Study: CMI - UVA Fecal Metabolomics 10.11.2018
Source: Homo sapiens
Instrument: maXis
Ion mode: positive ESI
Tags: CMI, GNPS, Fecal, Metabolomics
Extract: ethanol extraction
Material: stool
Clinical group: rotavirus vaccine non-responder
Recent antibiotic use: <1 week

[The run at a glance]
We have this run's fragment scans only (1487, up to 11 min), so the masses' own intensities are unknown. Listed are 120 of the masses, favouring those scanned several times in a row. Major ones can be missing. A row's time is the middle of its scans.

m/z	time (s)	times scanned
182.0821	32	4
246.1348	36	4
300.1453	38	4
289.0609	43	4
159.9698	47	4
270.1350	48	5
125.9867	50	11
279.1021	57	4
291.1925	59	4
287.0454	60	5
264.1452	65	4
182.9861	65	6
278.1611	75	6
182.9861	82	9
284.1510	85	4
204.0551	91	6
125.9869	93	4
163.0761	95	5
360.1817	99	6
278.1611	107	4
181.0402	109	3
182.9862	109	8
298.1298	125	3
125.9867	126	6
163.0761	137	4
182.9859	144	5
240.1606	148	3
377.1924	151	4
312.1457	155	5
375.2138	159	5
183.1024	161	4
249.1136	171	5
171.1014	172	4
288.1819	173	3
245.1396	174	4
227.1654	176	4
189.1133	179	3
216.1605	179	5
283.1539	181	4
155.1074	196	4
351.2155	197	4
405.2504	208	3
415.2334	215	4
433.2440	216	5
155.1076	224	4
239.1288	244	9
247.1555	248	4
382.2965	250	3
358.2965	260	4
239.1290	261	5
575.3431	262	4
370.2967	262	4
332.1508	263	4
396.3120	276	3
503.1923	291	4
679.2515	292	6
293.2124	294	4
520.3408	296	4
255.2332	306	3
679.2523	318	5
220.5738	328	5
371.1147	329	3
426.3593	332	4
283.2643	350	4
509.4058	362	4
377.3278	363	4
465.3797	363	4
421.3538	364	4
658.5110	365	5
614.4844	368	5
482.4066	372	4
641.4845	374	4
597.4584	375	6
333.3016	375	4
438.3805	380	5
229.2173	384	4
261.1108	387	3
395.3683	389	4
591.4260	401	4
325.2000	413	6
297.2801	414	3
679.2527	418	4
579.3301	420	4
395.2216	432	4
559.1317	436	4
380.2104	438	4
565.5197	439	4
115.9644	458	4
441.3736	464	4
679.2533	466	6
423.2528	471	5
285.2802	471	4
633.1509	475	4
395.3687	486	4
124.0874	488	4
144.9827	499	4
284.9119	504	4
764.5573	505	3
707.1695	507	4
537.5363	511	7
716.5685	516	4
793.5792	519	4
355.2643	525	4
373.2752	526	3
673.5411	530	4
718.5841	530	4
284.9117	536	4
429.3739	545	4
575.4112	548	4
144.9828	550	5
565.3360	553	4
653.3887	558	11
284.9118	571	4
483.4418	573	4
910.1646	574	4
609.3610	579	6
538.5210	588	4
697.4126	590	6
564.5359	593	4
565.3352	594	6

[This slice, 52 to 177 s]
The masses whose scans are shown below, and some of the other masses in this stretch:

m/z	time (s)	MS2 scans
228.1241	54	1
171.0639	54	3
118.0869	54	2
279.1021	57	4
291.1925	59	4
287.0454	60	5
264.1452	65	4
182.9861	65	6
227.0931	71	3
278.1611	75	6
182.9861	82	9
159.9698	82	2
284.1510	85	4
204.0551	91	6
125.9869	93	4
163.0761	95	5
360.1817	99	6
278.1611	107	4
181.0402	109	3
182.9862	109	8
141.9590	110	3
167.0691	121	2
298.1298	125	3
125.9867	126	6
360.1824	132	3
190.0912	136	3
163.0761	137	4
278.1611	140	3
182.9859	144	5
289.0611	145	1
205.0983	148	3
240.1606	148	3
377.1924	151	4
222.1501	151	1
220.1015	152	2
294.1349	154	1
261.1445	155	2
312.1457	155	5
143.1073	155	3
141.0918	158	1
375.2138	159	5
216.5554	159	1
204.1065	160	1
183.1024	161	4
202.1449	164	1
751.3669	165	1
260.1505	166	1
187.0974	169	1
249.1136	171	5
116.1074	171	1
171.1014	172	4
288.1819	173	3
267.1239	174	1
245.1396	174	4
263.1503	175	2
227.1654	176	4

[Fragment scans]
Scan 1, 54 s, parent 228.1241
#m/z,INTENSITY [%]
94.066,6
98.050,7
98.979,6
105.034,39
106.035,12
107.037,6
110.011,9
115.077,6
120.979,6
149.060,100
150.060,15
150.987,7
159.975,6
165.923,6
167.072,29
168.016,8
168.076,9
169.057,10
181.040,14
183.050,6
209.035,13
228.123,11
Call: Composition C11H18NO4+; not identified further. Confidence 0.94.
Peak assignments: 228.123: C11H18NO4+ precursor; 149.060: C9H9O2+; 105.034: C7H5O+; 94.066: C6H8N+
Structure candidates for C11H14O4 [M+NH4]+, most likely first: 2-(2-Hydroxyethoxy)ethyl benzoate, O=C(OCCOCCO)c1ccccc1: 0.19; something else: 0.81

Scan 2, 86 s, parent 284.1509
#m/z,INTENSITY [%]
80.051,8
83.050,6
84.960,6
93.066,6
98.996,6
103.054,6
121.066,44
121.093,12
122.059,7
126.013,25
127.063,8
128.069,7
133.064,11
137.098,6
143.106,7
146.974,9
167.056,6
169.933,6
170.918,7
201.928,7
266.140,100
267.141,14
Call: [M+H]+ of C14H21NO5; a weak lead is 3,4,5,6-tetrahydroxy-2-(2-phenylethylamino)hexanal, O=CC(NCCc1ccccc1)C(O)C(O)C(O)CO or something close to it. This scan alone may not settle the call. Confidence 0.57.
Peak assignments: 266.140: C14H20NO4+; 121.066: C8H9O+; 103.054: C8H7+; 83.050: C5H7O+; 80.051: C5H6N+
Structure candidates for C14H21NO5 [M+H]+, most likely first: 3,4,5,6-tetrahydroxy-2-(2-phenylethylamino)hexanal, O=CC(NCCc1ccccc1)C(O)C(O)C(O)CO: 0.40; something else: 0.60

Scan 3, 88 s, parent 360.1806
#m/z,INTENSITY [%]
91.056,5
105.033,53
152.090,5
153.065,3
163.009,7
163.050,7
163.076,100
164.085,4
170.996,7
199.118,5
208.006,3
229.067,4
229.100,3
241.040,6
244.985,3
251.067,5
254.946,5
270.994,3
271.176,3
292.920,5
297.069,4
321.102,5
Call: Composition C20H26NO5+; not identified further. This scan alone may not settle the call. Confidence 0.97.
Peak assignments: 163.076: C10H11O2+

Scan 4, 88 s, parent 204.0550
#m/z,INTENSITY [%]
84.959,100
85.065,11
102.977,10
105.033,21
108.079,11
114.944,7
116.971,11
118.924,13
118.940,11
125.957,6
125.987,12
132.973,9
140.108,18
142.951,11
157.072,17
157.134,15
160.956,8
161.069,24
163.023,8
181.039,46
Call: Small ions: 85.065 C5H9O+.

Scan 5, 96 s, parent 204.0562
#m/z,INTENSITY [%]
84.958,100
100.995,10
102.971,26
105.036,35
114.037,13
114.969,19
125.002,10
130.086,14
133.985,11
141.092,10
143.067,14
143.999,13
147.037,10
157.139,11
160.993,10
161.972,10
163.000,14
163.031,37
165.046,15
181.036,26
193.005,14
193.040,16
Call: Small ions: 141.092 C8H13O2+.

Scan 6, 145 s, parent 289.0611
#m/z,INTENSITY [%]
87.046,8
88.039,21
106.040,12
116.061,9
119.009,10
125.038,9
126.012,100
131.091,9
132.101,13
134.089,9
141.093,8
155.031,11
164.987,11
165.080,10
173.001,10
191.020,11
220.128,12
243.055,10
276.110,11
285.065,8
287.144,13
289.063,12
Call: Neutral losses: CH2O2 to 243.055. Small ions: 106.040 C5H4N3+, 88.039 C3H6NO2+. Formula candidates: C9H13N4O5S+ 0.10.

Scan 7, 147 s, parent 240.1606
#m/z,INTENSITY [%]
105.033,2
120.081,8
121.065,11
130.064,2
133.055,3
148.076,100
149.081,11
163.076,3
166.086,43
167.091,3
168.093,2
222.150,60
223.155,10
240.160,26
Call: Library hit: Salbutamol; C13H21NO3; [M+H]+; CC(C)(C)NCC(O)c1ccc(O)c(CO)c1. Compound class: Benzenoids / Benzene and substituted derivatives.
Peak assignments: 240.160: C13H22NO3+ precursor; 222.150: C13H20NO2+; 121.065: C8H9O+

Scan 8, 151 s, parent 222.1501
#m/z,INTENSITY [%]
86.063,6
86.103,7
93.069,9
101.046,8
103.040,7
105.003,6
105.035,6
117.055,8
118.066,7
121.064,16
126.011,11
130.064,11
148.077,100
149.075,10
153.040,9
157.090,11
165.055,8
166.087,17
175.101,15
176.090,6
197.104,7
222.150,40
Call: Appears at about the same time as scan 7, and the two masses fit one molecule, C13H21NO3, as [M+H]+ there and [M+H-H2O]+ here. The ion is then C13H20NO2+.
Peak assignments: 222.150: C13H20NO2+ precursor; 175.101: C11H13NO+•; 166.087: C9H12NO2+; 157.090: C11H11N+•; 148.077: C9H10NO+; 121.064: C8H9O+; 118.066: C8H8N+; 105.035: C7H5O+

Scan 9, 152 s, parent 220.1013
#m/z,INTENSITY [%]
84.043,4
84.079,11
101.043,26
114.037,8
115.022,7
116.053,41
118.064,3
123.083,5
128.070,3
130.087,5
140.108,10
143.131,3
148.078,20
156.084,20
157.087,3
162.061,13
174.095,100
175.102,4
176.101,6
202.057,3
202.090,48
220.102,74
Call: Ion C9H18NO3S+, likely [M+H]+ of C9H17NO3S; structure open. Confidence 0.95. Class: Carboxylic acids and derivatives.
Peak assignments: 220.102: C9H18NO3S+ precursor; 202.090: C9H16NO2S+; 174.095: C8H16NOS+; 156.084: C8H14NS+; 140.108: C8H14NO+; 130.087: C6H12NO2+; 116.053: C5H10NS+; 115.022: C5H7OS+; 114.037: C5H8NS+; 101.043: C5H9S+
Structure candidates for C9H17NO3S [M+H]+, most likely first: CC(=O)CC(C)NC(CCS)C(=O)O: 0.27; something else: 0.73

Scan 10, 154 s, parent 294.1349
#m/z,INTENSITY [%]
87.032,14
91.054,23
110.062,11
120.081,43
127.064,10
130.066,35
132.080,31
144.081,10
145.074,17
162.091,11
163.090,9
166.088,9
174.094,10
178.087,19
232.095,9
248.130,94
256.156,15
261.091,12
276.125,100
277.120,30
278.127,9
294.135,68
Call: Composition C15H20NO5+; not identified further. Confidence 0.99.
Peak assignments: 294.135: C15H20NO5+ precursor; 276.125: C15H18NO4+; 248.130: C14H18NO3+; 178.087: C10H12NO2+; 162.091: C10H12NO+; 144.081: C10H10N+; 130.066: C9H8N+; 120.081: C8H10N+; 91.054: C7H7+

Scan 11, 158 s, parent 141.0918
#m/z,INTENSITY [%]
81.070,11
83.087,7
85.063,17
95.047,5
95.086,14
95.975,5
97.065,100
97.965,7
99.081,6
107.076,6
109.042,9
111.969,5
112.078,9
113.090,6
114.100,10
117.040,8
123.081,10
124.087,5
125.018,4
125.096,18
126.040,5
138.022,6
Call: Composition C8H13O2+; not identified further. Confidence 0.99.
Peak assignments: 123.081: C8H11O+; 99.081: C6H11O+; 97.065: C6H9O+; 95.086: C7H11+; 81.070: C6H9+

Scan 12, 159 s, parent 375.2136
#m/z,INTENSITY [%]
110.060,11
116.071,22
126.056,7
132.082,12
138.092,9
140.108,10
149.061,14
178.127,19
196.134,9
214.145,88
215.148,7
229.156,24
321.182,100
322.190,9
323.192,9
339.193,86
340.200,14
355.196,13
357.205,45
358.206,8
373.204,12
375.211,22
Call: Composition C17H31N2O7+; not identified further. Possibly formed in the source. Confidence 0.96.
Peak assignments: 357.205: C17H29N2O6+; 340.200: C17H28N2O5+•; 339.193: C17H27N2O5+; 321.182: C17H25N2O4+; 229.156: C11H21N2O3+; 214.145: C11H20NO3+; 196.134: C11H18NO2+; 149.061: C9H9O2+; 140.108: C8H14NO+; 138.092: C8H12NO+; 132.082: C9H10N+; 126.056: C6H8NO2+; 116.071: C5H10NO2+; 110.060: C6H8NO+

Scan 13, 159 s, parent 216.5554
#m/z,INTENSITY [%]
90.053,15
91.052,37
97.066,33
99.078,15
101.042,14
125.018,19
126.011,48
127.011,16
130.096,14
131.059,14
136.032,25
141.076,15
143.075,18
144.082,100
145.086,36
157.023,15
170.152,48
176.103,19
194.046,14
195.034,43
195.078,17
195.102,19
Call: No confident match or formula.

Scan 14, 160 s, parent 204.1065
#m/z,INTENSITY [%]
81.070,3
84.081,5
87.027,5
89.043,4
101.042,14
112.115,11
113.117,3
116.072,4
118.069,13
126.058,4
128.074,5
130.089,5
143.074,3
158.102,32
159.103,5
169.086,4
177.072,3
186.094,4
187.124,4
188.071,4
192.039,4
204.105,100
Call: Small ions: 84.081 C5H10N+, 81.070 C6H9+. Possible markers: 84.081 (lysine or pipecolate immonium).

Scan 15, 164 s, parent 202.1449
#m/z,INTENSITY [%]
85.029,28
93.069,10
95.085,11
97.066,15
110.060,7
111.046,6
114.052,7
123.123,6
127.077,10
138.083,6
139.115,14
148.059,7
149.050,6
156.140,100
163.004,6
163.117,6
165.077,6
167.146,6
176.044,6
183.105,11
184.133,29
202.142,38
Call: Composition C10H20NO3+; not identified further. Confidence 0.95.
Peak assignments: 202.142: C10H20NO3+ precursor; 156.140: C9H18NO+; 110.060: C6H8NO+; 97.066: C6H9O+; 85.029: C4H5O2+

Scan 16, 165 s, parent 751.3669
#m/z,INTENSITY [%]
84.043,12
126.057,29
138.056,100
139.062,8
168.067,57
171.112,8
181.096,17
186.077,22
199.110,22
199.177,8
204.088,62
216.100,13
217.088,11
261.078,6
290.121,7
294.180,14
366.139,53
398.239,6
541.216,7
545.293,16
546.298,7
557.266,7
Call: Small ions: 168.067 C8H10NO3+, 138.056 C7H8NO2+.

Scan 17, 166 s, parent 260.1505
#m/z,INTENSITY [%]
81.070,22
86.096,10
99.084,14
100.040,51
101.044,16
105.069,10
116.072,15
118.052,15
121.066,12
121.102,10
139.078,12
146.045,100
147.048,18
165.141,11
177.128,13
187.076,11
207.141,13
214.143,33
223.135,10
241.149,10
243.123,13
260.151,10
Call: Composition C12H22NO5+; not identified further. Confidence 0.94.
Peak assignments: 260.151: C12H22NO5+ precursor; 243.123: C12H19O5+; 146.045: C5H8NO4+; 121.102: C9H13+; 121.066: C8H9O+; 105.069: C8H9+; 100.040: C4H6NO2+; 86.096: C5H12N+; 81.070: C6H9+

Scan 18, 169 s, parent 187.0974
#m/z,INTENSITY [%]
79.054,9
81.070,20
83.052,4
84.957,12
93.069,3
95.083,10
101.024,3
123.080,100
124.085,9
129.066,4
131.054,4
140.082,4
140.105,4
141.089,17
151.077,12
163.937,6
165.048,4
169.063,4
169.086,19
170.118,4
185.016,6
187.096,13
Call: Ion C9H15O4+, likely [M+H]+ of C9H14O4; structure open. Confidence 0.93.
Peak assignments: 187.096: C9H15O4+ precursor; 169.086: C9H13O3+; 123.080: C8H11O+; 81.070: C6H9+; 79.054: C6H7+
Structure candidates for C9H14O4 [M+H]+, most likely first: 3-(7-oxooxepan-2-yl)propanoic acid, O=C(O)CCC1CCCCC(=O)O1: 0.06; something else: 0.94

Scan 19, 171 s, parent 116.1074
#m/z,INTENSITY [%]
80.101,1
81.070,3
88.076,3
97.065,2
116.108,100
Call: Composition C6H14NO+; not identified further. Confidence 0.99.
Peak assignments: 116.108: C6H14NO+ precursor; 88.076: C4H10NO+; 81.070: C6H9+

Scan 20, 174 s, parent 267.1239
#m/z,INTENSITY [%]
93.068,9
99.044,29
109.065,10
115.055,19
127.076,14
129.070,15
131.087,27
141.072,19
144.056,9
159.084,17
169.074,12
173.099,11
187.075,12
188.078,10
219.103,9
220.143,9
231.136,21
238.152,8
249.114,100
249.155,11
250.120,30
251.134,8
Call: Composition C14H19O5+; not identified further. Confidence 0.99.
Peak assignments: 249.114: C14H17O4+; 219.103: C13H15O3+; 131.087: C10H11+; 129.070: C10H9+; 127.076: C7H11O2+; 115.055: C9H7+; 109.065: C7H9O+; 99.044: C5H7O2+

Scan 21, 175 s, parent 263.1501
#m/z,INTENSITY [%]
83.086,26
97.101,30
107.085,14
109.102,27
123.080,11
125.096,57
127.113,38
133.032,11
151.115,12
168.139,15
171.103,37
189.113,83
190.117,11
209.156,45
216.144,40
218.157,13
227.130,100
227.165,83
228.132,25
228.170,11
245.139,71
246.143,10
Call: Ion C12H23O6+, likely [M+H]+ of C12H22O6; structure open. Confidence 0.96.
Peak assignments: 245.139: C12H21O5+; 227.130: C12H19O4+; 189.113: C9H17O4+; 171.103: C9H15O3+; 127.113: C8H15O+; 125.096: C8H13O+; 123.080: C8H11O+; 109.102: C8H13+; 107.085: C8H11+; 97.101: C7H13+; 83.086: C6H11+

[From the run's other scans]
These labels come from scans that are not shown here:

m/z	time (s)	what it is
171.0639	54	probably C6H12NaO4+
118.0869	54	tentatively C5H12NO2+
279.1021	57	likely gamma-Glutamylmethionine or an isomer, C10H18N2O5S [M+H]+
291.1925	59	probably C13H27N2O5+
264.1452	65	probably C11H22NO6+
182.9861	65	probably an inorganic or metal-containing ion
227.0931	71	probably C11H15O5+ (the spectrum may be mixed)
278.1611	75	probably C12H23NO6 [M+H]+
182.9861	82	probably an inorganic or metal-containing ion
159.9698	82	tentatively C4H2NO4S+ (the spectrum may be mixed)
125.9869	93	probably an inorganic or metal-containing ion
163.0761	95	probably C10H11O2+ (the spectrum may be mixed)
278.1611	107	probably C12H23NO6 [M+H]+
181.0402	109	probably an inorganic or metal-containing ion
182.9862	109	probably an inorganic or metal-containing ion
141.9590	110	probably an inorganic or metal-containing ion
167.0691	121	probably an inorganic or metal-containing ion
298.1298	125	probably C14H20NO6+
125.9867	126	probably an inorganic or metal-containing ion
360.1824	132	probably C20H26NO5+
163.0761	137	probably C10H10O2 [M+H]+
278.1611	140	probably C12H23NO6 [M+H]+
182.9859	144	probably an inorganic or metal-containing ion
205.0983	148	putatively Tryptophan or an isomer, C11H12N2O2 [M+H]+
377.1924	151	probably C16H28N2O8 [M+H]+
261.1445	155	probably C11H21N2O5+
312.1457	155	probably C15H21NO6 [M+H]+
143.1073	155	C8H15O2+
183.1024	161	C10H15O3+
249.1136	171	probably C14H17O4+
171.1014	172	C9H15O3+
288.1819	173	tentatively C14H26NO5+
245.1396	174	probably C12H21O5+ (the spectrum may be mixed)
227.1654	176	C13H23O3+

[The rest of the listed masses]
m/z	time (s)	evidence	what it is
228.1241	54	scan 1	C11H18NO4+
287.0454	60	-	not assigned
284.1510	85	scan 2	tentatively 3,4,5,6-tetrahydroxy-2-(2-phenylethylamino)hexanal or an isomer, C14H21NO5 [M+H]+
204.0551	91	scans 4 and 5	not assigned
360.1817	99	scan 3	probably C20H26NO5+
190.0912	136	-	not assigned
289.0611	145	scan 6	not assigned
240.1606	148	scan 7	putatively Salbutamol, C13H21NO3 [M+H]+
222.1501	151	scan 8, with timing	probably [M+H-H2O]+ of the molecule that gives 240.1606 (putatively Salbutamol)
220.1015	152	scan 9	probably C9H17NO3S [M+H]+
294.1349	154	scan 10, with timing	probably [M+H-H2O]+ of the molecule that gives 312.1457 (C15H21NO6)
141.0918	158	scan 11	C8H13O2+
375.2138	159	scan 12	C17H31N2O7+
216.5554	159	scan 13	not assigned
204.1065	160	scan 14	not assigned
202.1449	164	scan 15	C10H20NO3+
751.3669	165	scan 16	not assigned
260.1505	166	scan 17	C12H22NO5+
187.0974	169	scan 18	probably C9H14O4 [M+H]+
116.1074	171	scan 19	C6H14NO+
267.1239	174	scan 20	C14H19O5+
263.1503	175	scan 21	probably C12H22O6 [M+H]+

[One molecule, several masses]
- At 148 s, 2 masses probably come from one molecule, putatively Salbutamol (C13H21NO3): 240.1606 [M+H]+ and 222.1501 [M+H-H2O]+.
- At 155 s, 2 masses probably come from one molecule, C15H21NO6: 312.1457 [M+H]+ and 294.1349 [M+H-H2O]+.